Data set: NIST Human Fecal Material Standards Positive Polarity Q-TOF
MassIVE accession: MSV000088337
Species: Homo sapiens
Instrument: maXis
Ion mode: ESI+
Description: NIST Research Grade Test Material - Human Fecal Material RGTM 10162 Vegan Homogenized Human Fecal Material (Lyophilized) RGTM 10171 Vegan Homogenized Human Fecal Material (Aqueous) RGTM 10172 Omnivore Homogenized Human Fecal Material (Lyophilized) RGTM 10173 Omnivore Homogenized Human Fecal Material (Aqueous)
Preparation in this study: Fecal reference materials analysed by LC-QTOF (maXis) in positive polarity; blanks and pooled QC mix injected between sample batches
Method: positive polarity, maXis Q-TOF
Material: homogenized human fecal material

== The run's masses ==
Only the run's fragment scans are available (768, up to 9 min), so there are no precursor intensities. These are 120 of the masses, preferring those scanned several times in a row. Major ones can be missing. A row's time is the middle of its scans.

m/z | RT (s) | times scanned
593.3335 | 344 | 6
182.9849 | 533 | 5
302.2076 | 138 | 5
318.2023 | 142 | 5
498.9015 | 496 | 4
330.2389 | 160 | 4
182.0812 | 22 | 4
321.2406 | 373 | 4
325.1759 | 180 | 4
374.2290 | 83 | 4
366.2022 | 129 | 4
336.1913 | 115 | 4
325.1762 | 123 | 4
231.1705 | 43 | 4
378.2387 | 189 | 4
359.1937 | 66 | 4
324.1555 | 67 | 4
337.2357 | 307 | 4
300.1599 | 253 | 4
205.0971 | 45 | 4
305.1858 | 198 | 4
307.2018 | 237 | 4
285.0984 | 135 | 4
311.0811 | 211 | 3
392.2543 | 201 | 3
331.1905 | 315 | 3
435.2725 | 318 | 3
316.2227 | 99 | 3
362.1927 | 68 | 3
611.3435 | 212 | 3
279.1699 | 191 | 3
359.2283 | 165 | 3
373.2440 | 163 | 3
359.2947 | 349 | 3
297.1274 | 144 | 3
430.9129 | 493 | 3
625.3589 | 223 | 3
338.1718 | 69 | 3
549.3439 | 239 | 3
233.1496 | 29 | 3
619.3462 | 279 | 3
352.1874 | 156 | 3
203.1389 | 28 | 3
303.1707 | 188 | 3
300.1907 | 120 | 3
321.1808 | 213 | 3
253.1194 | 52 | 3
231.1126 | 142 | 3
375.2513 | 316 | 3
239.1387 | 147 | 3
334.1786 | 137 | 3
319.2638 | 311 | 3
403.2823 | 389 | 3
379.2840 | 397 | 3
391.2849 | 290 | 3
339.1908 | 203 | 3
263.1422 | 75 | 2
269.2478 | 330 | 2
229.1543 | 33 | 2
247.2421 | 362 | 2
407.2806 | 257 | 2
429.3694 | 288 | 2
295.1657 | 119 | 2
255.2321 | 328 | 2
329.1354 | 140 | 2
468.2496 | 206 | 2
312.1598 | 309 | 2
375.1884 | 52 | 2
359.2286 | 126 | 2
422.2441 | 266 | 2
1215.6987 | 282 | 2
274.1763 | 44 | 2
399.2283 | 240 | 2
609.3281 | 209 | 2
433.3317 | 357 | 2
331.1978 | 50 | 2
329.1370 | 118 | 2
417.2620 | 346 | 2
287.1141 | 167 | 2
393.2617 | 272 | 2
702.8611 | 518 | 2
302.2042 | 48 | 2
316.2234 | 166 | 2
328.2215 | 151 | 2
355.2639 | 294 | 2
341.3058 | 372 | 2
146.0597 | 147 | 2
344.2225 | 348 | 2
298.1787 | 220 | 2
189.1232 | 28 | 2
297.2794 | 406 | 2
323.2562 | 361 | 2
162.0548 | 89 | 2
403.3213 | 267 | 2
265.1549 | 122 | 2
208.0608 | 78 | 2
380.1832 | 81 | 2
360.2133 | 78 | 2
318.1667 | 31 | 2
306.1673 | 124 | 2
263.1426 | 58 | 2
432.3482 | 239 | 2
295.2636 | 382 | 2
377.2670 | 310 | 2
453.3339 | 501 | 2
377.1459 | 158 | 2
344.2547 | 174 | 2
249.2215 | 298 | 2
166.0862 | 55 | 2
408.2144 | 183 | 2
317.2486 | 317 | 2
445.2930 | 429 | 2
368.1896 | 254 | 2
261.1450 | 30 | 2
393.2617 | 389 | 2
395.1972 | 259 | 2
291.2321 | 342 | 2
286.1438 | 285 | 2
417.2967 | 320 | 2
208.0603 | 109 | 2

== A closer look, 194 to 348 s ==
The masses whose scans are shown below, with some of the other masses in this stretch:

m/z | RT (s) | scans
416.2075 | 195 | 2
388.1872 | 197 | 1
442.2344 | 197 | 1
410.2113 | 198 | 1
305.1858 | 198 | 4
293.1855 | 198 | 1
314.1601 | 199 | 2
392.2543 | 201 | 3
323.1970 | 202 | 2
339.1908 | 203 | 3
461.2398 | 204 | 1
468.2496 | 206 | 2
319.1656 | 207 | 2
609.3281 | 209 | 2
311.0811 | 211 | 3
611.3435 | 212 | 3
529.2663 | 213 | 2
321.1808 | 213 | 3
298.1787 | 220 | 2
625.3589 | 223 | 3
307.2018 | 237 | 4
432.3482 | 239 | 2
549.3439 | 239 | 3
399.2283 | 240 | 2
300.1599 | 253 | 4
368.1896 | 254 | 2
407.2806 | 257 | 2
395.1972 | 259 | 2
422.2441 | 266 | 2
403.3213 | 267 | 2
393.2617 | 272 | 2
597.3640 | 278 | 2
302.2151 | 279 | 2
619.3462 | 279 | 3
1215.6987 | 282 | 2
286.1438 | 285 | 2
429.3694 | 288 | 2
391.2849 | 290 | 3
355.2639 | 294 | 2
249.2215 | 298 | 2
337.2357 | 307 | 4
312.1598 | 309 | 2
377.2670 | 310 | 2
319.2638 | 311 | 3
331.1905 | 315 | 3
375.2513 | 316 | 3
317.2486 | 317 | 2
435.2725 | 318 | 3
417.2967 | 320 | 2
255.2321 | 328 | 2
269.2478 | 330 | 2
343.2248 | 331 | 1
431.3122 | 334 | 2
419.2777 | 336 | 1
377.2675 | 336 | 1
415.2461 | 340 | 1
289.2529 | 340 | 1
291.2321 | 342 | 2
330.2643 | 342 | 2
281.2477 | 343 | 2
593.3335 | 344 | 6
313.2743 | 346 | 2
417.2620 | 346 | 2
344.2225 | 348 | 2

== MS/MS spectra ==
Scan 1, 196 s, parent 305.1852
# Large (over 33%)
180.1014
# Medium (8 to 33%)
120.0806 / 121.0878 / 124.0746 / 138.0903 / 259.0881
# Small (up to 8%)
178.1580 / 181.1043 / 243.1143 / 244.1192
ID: Ion formula probably C17H25N2O3+. This scan alone may not settle the call. Estimated probability 0.72.
Peak assignments:
- 180.1014 C10H14NO2+
- 178.1580 C12H20N+
- 138.0903 C8H12NO+
- 124.0746 C7H10NO+

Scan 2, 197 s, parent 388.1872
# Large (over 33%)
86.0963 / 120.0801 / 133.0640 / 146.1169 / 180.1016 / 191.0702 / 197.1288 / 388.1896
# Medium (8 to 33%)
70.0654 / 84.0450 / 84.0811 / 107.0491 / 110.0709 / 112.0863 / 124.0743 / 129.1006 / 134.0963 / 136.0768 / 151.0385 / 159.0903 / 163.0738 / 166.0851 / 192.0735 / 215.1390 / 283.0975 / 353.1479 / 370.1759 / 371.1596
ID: Precursor loses NH3 to 371.1596, H2O to 370.1759, H2O + NH3 to 353.1479. By mass alone: 146.1169 C7H16NO2+, 134.0963 C9H12N+, 112.0863 C5H10N3+, 110.0709 C5H8N3+, 107.0491 C7H7O+, 86.0963 C5H12N+, 84.0811 C5H10N+, 70.0654 C4H8N+. Possible markers: 86.0963 (leucine or isoleucine immonium), 84.0811 (lysine or pipecolate immonium), 70.0654 (proline immonium). No confident formula. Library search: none.

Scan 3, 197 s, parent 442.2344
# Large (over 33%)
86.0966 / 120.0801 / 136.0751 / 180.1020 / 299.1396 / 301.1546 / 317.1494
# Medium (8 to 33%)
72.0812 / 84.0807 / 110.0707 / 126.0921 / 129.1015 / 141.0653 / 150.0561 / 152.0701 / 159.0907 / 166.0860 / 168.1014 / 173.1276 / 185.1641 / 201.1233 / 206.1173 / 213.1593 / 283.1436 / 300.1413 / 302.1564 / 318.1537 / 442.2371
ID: Ion formula probably C24H32N3O5+. Estimated probability 0.51.
Peak assignments:
- 317.1494 C17H21N2O4+
- 301.1546 C17H21N2O3+
- 283.1436 C17H19N2O2+
- 213.1593 C11H21N2O2+
- 206.1173 C12H16NO2+
- 201.1233 C9H17N2O3+
- 185.1641 C10H21N2O+
- 180.1020 C10H14NO2+
- 173.1276 C8H17N2O2+
- 168.1014 C9H14NO2+
- 166.0860 C9H12NO2+
- 159.0907 C10H11N2+
- 152.0701 C8H10NO2+
- 141.0653 C6H9N2O2+
- 136.0751 C8H10NO+
- 129.1015 C6H13N2O+
- 110.0707 C5H8N3+
- 86.0966 C5H12N+
- 84.0807 C5H10N+
- 72.0812 C4H10N+

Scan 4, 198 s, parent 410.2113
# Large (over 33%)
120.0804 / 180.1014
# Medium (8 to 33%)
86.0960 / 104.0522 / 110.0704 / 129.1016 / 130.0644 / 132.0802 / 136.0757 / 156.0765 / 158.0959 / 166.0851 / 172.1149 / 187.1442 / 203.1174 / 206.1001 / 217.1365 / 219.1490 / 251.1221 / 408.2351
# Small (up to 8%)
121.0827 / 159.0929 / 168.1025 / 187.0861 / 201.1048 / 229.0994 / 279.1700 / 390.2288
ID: Ion formula probably C20H32N3O4S+. Estimated probability 0.60.
Possible structures for C20H31N3O4S [M+H]+ (probability):
- 0.06 Phe-Met-Ile, CCC(C)C(NC(=O)C(CCSC)NC(=O)C(N)Cc1ccccc1)C(=O)O
- 0.06 Met-Leu-Phe acetate salt, CSCCC(N)C(=O)NC(CC(C)C)C(=O)NC(Cc1ccccc1)C(=O)O
- 0.05 Phe-Met-Leu, CSCCC(NC(=O)C(N)Cc1ccccc1)C(=O)NC(CC(C)C)C(=O)O
- 0.05 Leu-Met-Phe, CSCCC(NC(=O)C(N)CC(C)C)C(=O)NC(Cc1ccccc1)C(=O)O
- 0.78 not listed
Peak assignments:
- 279.1700 C15H23N2O3+
- 229.0994 C10H17N2O2S+
- 219.1490 C13H19N2O+
- 217.1365 C10H21N2OS+
- 206.1001 C12H16NS+
- 203.1174 C12H15N2O+
- 201.1048 C9H17N2OS+
- 187.1442 C9H19N2O2+
- 187.0861 C11H11N2O+
- 180.1014 C10H14NO2+
- 172.1149 C9H18NS+
- 166.0851 C9H12NO2+
- 158.0959 C11H12N+
- 156.0765 C6H10N3O2+
- 136.0757 C8H10NO+
- 132.0802 C9H10N+
- 130.0644 C9H8N+
- 129.1016 C6H13N2O+
- 110.0704 C5H8N3+
- 104.0522 C4H10NS+
- 86.0960 C5H12N+

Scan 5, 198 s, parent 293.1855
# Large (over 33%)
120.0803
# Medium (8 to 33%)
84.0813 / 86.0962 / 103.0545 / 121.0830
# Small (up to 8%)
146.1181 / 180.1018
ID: C16H25N2O3+; most likely C16H24N2O3 as [M+H]+. No structure assigned. Estimated probability 0.84. Class: Carboxylic acids and derivatives.
Possible structures for C16H24N2O3 [M+H]+ (probability):
- 0.06 COC(=O)C(Cc1ccccc1)NC(=O)C(N)CC(C)C
- 0.04 2-(7-aminoheptanoylamino)-3-phenylpropanoic acid, NCCCCCCC(=O)NC(Cc1ccccc1)C(=O)O
- 0.04 COC(=O)C(CC(C)C)NC(=O)C(N)Cc1ccccc1
- 0.86 not listed
Peak assignments:
- 180.1018 C10H14NO2+
- 146.1181 C7H16NO2+
- 103.0545 C8H7+
- 86.0962 C5H12N+
- 84.0813 C5H10N+

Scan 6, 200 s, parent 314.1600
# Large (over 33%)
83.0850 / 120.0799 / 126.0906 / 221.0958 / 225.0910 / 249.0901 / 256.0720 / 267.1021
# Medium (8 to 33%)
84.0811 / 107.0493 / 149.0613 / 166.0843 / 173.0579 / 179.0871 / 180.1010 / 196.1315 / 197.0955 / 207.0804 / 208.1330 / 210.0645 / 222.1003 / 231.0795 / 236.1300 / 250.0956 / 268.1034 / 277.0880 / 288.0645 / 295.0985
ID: By mass alone: 126.0906 C7H12NO+, 107.0493 C7H7O+, 84.0811 C5H10N+, 83.0850 C6H11+. No confident formula. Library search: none.

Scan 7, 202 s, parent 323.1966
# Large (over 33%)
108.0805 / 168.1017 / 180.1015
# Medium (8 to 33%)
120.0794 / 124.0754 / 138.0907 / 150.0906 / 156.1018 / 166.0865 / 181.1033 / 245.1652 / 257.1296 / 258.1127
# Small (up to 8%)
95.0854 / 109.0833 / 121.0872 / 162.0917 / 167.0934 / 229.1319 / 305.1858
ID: Ion formula probably C17H27N2O4+. Estimated probability 0.64.
Peak assignments:
- 305.1858 C17H25N2O3+ (H2O lost)
- 245.1652 C15H21N2O+ (C2H6O3 lost)
- 180.1015 C10H14NO2+
- 168.1017 C9H14NO2+
- 166.0865 C9H12NO2+
- 162.0917 C10H12NO+
- 156.1018 C8H14NO2+
- 150.0906 C9H12NO+
- 138.0907 C8H12NO+
- 124.0754 C7H10NO+
- 108.0805 C7H10N+
- 95.0854 C7H11+

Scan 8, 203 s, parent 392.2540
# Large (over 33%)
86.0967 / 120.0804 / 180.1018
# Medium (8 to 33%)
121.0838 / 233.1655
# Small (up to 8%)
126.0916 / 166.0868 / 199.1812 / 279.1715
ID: Tentatively Leu-Ile-Phe, CCC(C)C(NC(=O)C(N)CC(C)C)C(=O)NC(Cc1ccccc1)C(=O)O or a related isomer (C21H33N3O4, [M+H]+). Estimated probability 0.51.
Peak assignments:
- 180.1018 C10H14NO2+
- 126.0916 C7H12NO+
- 86.0967 C5H12N+

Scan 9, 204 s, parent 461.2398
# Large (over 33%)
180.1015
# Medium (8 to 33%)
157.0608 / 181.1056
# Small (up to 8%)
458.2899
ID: By mass alone: 157.0608 C6H9N2O3+. Tentative formulas, best first: C23H33N4O6+ 0.20. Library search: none.

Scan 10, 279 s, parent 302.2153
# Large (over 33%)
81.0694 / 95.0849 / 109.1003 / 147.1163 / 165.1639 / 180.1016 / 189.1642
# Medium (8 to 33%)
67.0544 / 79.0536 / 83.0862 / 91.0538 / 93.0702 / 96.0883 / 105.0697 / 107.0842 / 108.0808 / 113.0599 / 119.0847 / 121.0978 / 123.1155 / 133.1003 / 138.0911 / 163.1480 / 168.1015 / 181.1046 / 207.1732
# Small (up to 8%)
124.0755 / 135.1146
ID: Ion formula probably C16H32NO2S+. This scan alone may not settle the call. Estimated probability 0.79.
Peak assignments:
- 207.1732 C14H23O+
- 189.1642 C14H21+
- 168.1015 C9H14NO2+
- 165.1639 C12H21+
- 163.1480 C12H19+
- 147.1163 C11H15+
- 138.0911 C8H12NO+
- 133.1003 C10H13+
- 124.0755 C7H10NO+
- 119.0847 C9H11+
- 113.0599 C6H9O2+
- 109.1003 C8H13+
- 108.0808 C7H10N+
- 105.0697 C8H9+
- 95.0849 C7H11+
- 93.0702 C7H9+
- 91.0538 C7H7+
- 83.0862 C6H11+
- 81.0694 C6H9+
- 79.0536 C6H7+
- 67.0544 C5H7+

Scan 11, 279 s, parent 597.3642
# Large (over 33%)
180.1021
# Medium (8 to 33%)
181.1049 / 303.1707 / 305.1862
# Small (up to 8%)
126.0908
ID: Likely Stercobilinogen, CCC1C(=O)NC(Cc2[nH]c(Cc3[nH]c(CC4NC(=O)C(C)C4CC)c(C)c3CCC(=O)O)c(CCC(=O)O)c2C)C1C (C33H48N4O6, [M+H]+). Estimated probability 0.71. Class: Tetrapyrroles and derivatives.
Possible structures for C33H48N4O6 [M+H]+ (probability):
- 0.71 Stercobilinogen, CCC1C(=O)NC(Cc2[nH]c(Cc3[nH]c(CC4NC(=O)C(C)C4CC)c(C)c3CCC(=O)O)c(CCC(=O)O)c2C)C1C
- 0.29 not listed
Peak assignments:
- 305.1862 C17H25N2O3+
- 303.1707 C17H23N2O3+
- 180.1021 C10H14NO2+
- 126.0908 C7H12NO+

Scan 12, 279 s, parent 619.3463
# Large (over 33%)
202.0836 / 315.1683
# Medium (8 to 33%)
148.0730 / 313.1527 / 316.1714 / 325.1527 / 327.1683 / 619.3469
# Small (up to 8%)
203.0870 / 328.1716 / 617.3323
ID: Comes out with scan 11, and together they fit one molecule, C33H48N4O6, as [M+H]+ there and [M+Na]+ here. Likely Stercobilinogen, CCC1C(=O)NC(Cc2[nH]c(Cc3[nH]c(CC4NC(=O)C(C)C4CC)c(C)c3CCC(=O)O)c(CCC(=O)O)c2C)C1C (C33H48N4O6, [M+Na]+). Estimated probability 0.75.
Possible structures for C33H48N4O6 [M+Na]+ (probability):
- 0.75 Stercobilinogen, CCC1C(=O)NC(Cc2[nH]c(Cc3[nH]c(CC4NC(=O)C(C)C4CC)c(C)c3CCC(=O)O)c(CCC(=O)O)c2C)C1C
- 0.25 not listed
Peak assignments:
- 619.3469 C33H48N4NaO6+ precursor
- 325.1527 C19H21N2O3+
- 315.1683 C18H23N2O3+
- 313.1527 C18H21N2O3+
- 202.0836 C10H13NNaO2+
- 148.0730 C7H11NNaO+

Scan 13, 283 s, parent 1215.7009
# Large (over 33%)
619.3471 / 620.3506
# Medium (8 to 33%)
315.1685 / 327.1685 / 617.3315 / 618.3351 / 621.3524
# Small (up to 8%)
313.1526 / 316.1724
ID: Appears at about the same time as scan 11, and the two masses fit one molecule, C33H48N4O6, as [M+H]+ there and [2M+Na]+ here. That would make the ion C66H96N8NaO12+.

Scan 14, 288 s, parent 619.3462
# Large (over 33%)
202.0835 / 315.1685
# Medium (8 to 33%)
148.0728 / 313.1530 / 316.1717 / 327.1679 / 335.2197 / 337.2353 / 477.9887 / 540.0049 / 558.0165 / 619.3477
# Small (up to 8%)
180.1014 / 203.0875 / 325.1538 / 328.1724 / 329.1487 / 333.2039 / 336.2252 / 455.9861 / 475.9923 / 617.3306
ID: Appears at about the same time as scan 11, and the two masses fit one molecule, C33H48N4O6, as [M+H]+ there and [M+Na]+ here. [M+Na]+ of C33H48N4O6; best candidate, uncertain: Stercobilinogen, CCC1C(=O)NC(Cc2[nH]c(Cc3[nH]c(CC4NC(=O)C(C)C4CC)c(C)c3CCC(=O)O)c(CCC(=O)O)c2C)C1C. Estimated probability 0.70.
Possible structures for C33H48N4O6 [M+Na]+ (probability):
- 0.70 Stercobilinogen, CCC1C(=O)NC(Cc2[nH]c(Cc3[nH]c(CC4NC(=O)C(C)C4CC)c(C)c3CCC(=O)O)c(CCC(=O)O)c2C)C1C
- 0.30 not listed
Peak assignments:
- 619.3477 C33H48N4NaO6+ precursor
- 329.1487 C18H21N2O4+
- 327.1679 C17H24N2NaO3+
- 325.1538 C19H21N2O3+
- 315.1685 C18H23N2O3+
- 313.1530 C18H21N2O3+
- 202.0835 C10H13NNaO2+
- 180.1014 C10H14NO2+
- 148.0728 C7H11NNaO+

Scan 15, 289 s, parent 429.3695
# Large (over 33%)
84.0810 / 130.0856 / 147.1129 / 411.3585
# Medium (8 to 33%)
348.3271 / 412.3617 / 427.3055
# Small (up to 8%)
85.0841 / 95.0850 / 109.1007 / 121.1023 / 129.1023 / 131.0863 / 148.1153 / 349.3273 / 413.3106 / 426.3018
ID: Tentatively 6-amino-2-(12-hydroxyoctadecanoylamino)hexanoic acid, CCCCCCC(O)CCCCCCCCCCC(=O)NC(CCCCN)C(=O)O or a related isomer (C24H48N2O4, [M+H]+). Estimated probability 0.52. Class: Carboxylic acids and derivatives.
Possible structures for C24H48N2O4 [M+H]+ (probability):
- 0.26 6-amino-2-(12-hydroxyoctadecanoylamino)hexanoic acid, CCCCCCC(O)CCCCCCCCCCC(=O)NC(CCCCN)C(=O)O
- 0.03 CCCCCCC(O)CCCCCCCCCCC(=O)NCCCCC(N)C(=O)O (in silico)
- 0.71 not listed
Peak assignments:
- 411.3585 C24H47N2O3+ (H2O lost)
- 147.1129 C6H15N2O2+
- 130.0856 C6H12NO2+
- 129.1023 C6H13N2O+
- 109.1007 C8H13+
- 95.0850 C7H11+
- 84.0810 C5H10N+

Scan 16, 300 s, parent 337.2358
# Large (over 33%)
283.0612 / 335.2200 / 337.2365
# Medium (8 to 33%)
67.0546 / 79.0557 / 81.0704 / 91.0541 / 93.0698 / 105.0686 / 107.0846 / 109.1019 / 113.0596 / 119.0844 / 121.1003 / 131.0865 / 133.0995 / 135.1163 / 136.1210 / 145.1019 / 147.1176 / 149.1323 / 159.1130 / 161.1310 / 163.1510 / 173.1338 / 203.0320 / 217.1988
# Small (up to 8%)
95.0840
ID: Ion formula probably C20H33O4+.

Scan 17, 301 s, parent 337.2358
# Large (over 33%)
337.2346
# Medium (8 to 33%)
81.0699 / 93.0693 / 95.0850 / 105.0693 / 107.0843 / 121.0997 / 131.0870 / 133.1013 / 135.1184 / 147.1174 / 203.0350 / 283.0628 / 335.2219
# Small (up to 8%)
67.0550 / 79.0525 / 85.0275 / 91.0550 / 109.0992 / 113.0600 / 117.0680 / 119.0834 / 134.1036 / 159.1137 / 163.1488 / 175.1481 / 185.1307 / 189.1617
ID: By mass alone: 133.1013 C10H13+, 113.0600 C6H9O2+, 105.0693 C8H9+, 95.0850 C7H11+, 93.0693 C7H9+, 81.0699 C6H9+. No confident formula. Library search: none.

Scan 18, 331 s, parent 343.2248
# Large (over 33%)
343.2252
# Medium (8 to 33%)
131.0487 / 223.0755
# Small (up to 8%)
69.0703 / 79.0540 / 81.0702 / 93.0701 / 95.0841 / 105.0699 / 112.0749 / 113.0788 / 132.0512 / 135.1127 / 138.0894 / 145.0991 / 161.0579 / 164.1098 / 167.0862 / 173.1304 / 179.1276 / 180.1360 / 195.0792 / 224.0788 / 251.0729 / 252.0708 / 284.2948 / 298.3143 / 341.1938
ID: By mass alone: 135.1127 C5H15N2O2+, 105.0699 C8H9+, 93.0701 C7H9+, 81.0702 C6H9+, 79.0540 C6H7+, 69.0703 C5H9+. No confident formula. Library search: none.

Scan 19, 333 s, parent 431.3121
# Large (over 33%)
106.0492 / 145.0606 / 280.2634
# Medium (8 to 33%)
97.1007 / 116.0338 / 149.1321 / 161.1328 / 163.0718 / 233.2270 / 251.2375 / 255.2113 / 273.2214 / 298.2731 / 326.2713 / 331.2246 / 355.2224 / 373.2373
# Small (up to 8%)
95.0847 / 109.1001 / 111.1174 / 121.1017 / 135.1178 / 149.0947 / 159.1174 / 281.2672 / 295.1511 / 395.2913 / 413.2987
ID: Tentatively N-3-hydroxy-13-methyl-hexadecanoyl glycyl-serine, CC(C)CCCCCCCCCCCC(O)CC(=O)NCC(=O)NC(CO)C(=O)O or a related isomer (C22H42N2O6, [M+H]+). Estimated probability 0.62. Class: Carboxylic acids and derivatives.
Peak assignments:
- 413.2987 C22H41N2O5+ (H2O lost)
- 331.2246 C21H31O3+
- 298.2731 C18H36NO2+
- 280.2634 C18H34NO+
- 273.2214 C19H29O+
- 163.0718 C5H11N2O4+
- 161.1328 C12H17+
- 159.1174 C12H15+
- 149.1321 C11H17+
- 149.0947 C10H13O+
- 145.0606 C5H9N2O3+
- 121.1017 C9H13+
- 116.0338 C4H6NO3+
- 111.1174 C8H15+
- 109.1001 C8H13+
- 106.0492 C3H8NO3+
- 97.1007 C7H13+
- 95.0847 C7H11+

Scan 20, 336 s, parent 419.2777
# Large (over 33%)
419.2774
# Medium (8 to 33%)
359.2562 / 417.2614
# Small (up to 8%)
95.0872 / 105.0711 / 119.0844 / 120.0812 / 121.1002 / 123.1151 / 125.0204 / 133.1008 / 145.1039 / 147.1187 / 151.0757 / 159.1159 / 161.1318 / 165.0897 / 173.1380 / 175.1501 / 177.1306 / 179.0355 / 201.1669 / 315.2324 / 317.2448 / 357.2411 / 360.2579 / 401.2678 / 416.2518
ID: The ion is C23H40NaO5+. This scan alone may not settle the call.

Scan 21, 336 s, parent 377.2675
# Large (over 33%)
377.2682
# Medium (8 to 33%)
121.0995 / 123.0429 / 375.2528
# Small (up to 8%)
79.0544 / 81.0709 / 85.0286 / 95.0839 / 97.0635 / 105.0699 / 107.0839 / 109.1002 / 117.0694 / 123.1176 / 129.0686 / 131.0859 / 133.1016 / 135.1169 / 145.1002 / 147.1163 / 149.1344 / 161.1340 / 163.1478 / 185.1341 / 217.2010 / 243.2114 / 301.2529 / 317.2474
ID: By mass alone: 163.1478 C12H19+, 147.1163 C11H15+, 145.1002 C11H13+, 135.1169 C10H15+, 117.0694 C9H9+, 105.0699 C8H9+, 85.0286 C4H5O2+, 79.0544 C6H7+. No confident formula. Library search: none.

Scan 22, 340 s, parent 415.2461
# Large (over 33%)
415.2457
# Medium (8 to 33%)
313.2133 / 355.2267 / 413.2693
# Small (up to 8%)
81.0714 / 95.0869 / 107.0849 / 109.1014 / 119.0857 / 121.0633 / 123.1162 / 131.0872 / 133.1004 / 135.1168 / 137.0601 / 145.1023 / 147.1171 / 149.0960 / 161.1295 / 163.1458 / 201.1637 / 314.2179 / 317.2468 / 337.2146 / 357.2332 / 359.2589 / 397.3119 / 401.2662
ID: C23H36NaO5+; most likely C23H36O5 as [M+Na]+. No structure assigned. This scan alone may not settle the call. Estimated probability 0.80.
Peak assignments:
- 415.2457 C23H36NaO5+ precursor
- 355.2267 C23H31O3+
- 337.2146 C23H29O2+
- 317.2468 C21H33O2+ (C2H3NaO3 lost)
- 313.2133 C19H30NaO2+
- 201.1637 C15H21+
- 149.0960 C10H13O+
- 147.1171 C11H15+
- 137.0601 C8H9O2+
- 135.1168 C10H15+
- 133.1004 C10H13+
- 123.1162 C9H15+
- 119.0857 C9H11+
- 109.1014 C8H13+
- 107.0849 C8H11+

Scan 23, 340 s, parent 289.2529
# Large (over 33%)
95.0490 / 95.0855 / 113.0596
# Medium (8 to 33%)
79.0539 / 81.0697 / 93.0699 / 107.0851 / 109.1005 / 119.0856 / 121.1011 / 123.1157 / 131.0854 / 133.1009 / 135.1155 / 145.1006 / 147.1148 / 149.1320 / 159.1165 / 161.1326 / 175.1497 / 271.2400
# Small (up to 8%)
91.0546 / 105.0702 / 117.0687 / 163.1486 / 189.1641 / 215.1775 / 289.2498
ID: The ion is C20H33O+. Estimated probability 1.00.
Possible structures for C20H32O [M+H]+ (probability):
- 0.10 Ethylestrenol, CCC1(O)CCC2C3CCC4=CCCCC4C3CCC21C
- 0.90 not listed
Peak assignments:
- 289.2498 C20H33O+ precursor
- 189.1641 C14H21+
- 163.1486 C12H19+
- 161.1326 C12H17+
- 159.1165 C12H15+
- 149.1320 C11H17+
- 145.1006 C11H13+
- 135.1155 C10H15+
- 133.1009 C10H13+
- 131.0854 C10H11+
- 123.1157 C9H15+
- 121.1011 C9H13+
- 119.0856 C9H11+
- 117.0687 C9H9+
- 109.1005 C8H13+
- 107.0851 C8H11+
- 105.0702 C8H9+
- 95.0855 C7H11+
- 95.0490 C6H7O+
- 93.0699 C7H9+
- 91.0546 C7H7+
- 81.0697 C6H9+
- 79.0539 C6H7+

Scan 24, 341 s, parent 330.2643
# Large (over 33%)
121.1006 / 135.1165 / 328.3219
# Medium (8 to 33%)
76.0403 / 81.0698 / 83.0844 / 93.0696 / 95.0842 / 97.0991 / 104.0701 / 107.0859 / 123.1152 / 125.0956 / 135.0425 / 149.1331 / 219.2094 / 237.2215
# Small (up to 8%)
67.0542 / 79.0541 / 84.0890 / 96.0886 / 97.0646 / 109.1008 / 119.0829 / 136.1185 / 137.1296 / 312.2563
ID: The ion is C18H36NO4+. Estimated probability 0.94. Class: Carboxylic acids and derivatives.
Peak assignments:
- 237.2215 C16H29O+ (C2H7NO3 lost)
- 219.2094 C16H27+
- 135.1165 C10H15+
- 125.0956 C8H13O+
- 121.1006 C9H13+
- 109.1008 C8H13+
- 107.0859 C8H11+
- 104.0701 C4H10NO2+
- 97.0646 C6H9O+
- 93.0696 C7H9+
- 83.0844 C6H11+
- 81.0698 C6H9+
- 79.0541 C6H7+
- 67.0542 C5H7+

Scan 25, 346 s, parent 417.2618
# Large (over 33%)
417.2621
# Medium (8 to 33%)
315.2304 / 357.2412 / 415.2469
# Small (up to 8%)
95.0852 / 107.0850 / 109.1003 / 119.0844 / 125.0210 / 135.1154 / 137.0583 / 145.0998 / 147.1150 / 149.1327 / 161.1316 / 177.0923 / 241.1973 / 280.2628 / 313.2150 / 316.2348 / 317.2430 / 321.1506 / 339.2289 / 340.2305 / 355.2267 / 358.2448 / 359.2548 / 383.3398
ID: C23H38NaO5+; most likely C23H38O5 as [M+Na]+. No structure assigned. This scan alone may not settle the call. Estimated probability 0.89.
Peak assignments:
- 417.2621 C23H38NaO5+ precursor
- 359.2548 C21H36NaO3+ (C2H2O2 lost)
- 357.2412 C23H33O3+
- 339.2289 C21H32NaO2+ (C2H6O3 lost)
- 315.2304 C21H31O2+
- 313.2150 C21H29O2+
- 161.1316 C12H17+
- 149.1327 C11H17+
- 145.0998 C11H13+
- 125.0210 C4H6NaO3+
- 119.0844 C9H11+
- 109.1003 C8H13+
- 107.0850 C8H11+
- 95.0852 C7H11+

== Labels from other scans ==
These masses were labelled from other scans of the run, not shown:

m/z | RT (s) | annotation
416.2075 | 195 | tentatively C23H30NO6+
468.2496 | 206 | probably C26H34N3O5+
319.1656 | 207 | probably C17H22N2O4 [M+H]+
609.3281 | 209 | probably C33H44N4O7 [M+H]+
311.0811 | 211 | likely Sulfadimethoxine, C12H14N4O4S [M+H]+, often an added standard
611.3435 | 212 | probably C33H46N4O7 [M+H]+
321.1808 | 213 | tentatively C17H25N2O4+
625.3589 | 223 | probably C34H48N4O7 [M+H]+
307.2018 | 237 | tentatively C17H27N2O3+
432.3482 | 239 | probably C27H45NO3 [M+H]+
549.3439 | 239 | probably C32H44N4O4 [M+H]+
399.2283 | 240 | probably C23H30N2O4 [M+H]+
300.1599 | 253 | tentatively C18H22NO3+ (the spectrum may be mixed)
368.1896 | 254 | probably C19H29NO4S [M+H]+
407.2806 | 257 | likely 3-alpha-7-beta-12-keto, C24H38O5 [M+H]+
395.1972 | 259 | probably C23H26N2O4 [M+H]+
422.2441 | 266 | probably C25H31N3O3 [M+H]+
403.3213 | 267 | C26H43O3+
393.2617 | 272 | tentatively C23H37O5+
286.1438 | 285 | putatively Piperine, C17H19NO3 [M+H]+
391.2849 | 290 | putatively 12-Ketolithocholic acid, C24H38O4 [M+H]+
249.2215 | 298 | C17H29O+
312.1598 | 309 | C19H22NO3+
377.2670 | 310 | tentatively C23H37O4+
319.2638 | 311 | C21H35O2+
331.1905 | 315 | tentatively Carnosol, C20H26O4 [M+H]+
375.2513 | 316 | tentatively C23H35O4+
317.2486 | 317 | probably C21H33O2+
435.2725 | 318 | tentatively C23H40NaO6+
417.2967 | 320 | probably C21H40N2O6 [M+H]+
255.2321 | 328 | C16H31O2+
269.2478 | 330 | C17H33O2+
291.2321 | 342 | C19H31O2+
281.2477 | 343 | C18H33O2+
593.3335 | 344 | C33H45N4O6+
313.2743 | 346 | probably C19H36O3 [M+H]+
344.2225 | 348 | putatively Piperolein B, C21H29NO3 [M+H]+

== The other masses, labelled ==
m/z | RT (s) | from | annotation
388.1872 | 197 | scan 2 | unknown
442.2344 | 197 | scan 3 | tentatively C24H32N3O5+
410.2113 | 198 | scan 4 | tentatively C20H32N3O4S+
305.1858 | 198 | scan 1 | tentatively C17H25N2O3+
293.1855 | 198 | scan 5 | probably C16H24N2O3 [M+H]+
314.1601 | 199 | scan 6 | unknown
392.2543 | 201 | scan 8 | tentatively Leu-Ile-Phe or an isomer, C21H33N3O4 [M+H]+
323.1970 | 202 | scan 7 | tentatively C17H27N2O4+
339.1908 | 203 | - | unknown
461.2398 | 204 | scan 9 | unknown
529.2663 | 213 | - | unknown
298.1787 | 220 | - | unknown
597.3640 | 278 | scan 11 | likely Stercobilinogen, C33H48N4O6 [M+H]+
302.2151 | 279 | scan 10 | tentatively C16H32NO2S+
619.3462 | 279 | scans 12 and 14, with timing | probably [M+Na]+ of the molecule that gives 597.3640 (likely Stercobilinogen)
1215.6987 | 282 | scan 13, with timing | probably [2M+Na]+ of the molecule that gives 597.3640 (likely Stercobilinogen)
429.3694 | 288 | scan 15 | tentatively 6-amino-2-(12-hydroxyoctadecanoylamino)hexanoic acid or an isomer, C24H48N2O4 [M+H]+
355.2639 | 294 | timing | probably [M+H-2H2O]+ of the molecule that gives 391.2849 (putatively 12-Ketolithocholic acid)
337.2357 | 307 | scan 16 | tentatively C20H33O4+
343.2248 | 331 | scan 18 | unknown
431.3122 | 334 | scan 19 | tentatively N-3-hydroxy-13-methyl-hexadecanoyl glycyl-serine or an isomer, C22H42N2O6 [M+H]+
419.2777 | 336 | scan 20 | probably C23H40NaO5+
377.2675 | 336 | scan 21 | unknown
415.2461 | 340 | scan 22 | probably C23H36O5 [M+Na]+
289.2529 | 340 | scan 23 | C20H33O+
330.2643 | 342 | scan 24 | C18H36NO4+
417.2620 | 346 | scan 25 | probably C23H38O5 [M+Na]+

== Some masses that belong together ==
- At 278 s, 3 masses probably come from one molecule, likely Stercobilinogen (C33H48N4O6): 597.3640 [M+H]+, 619.3462 [M+Na]+ and 1215.6987 [2M+Na]+.
- At 290 s, 2 masses probably come from one molecule, putatively 12-Ketolithocholic acid (C24H38O4): 391.2849 [M+H]+ and 355.2639 [M+H-2H2O]+.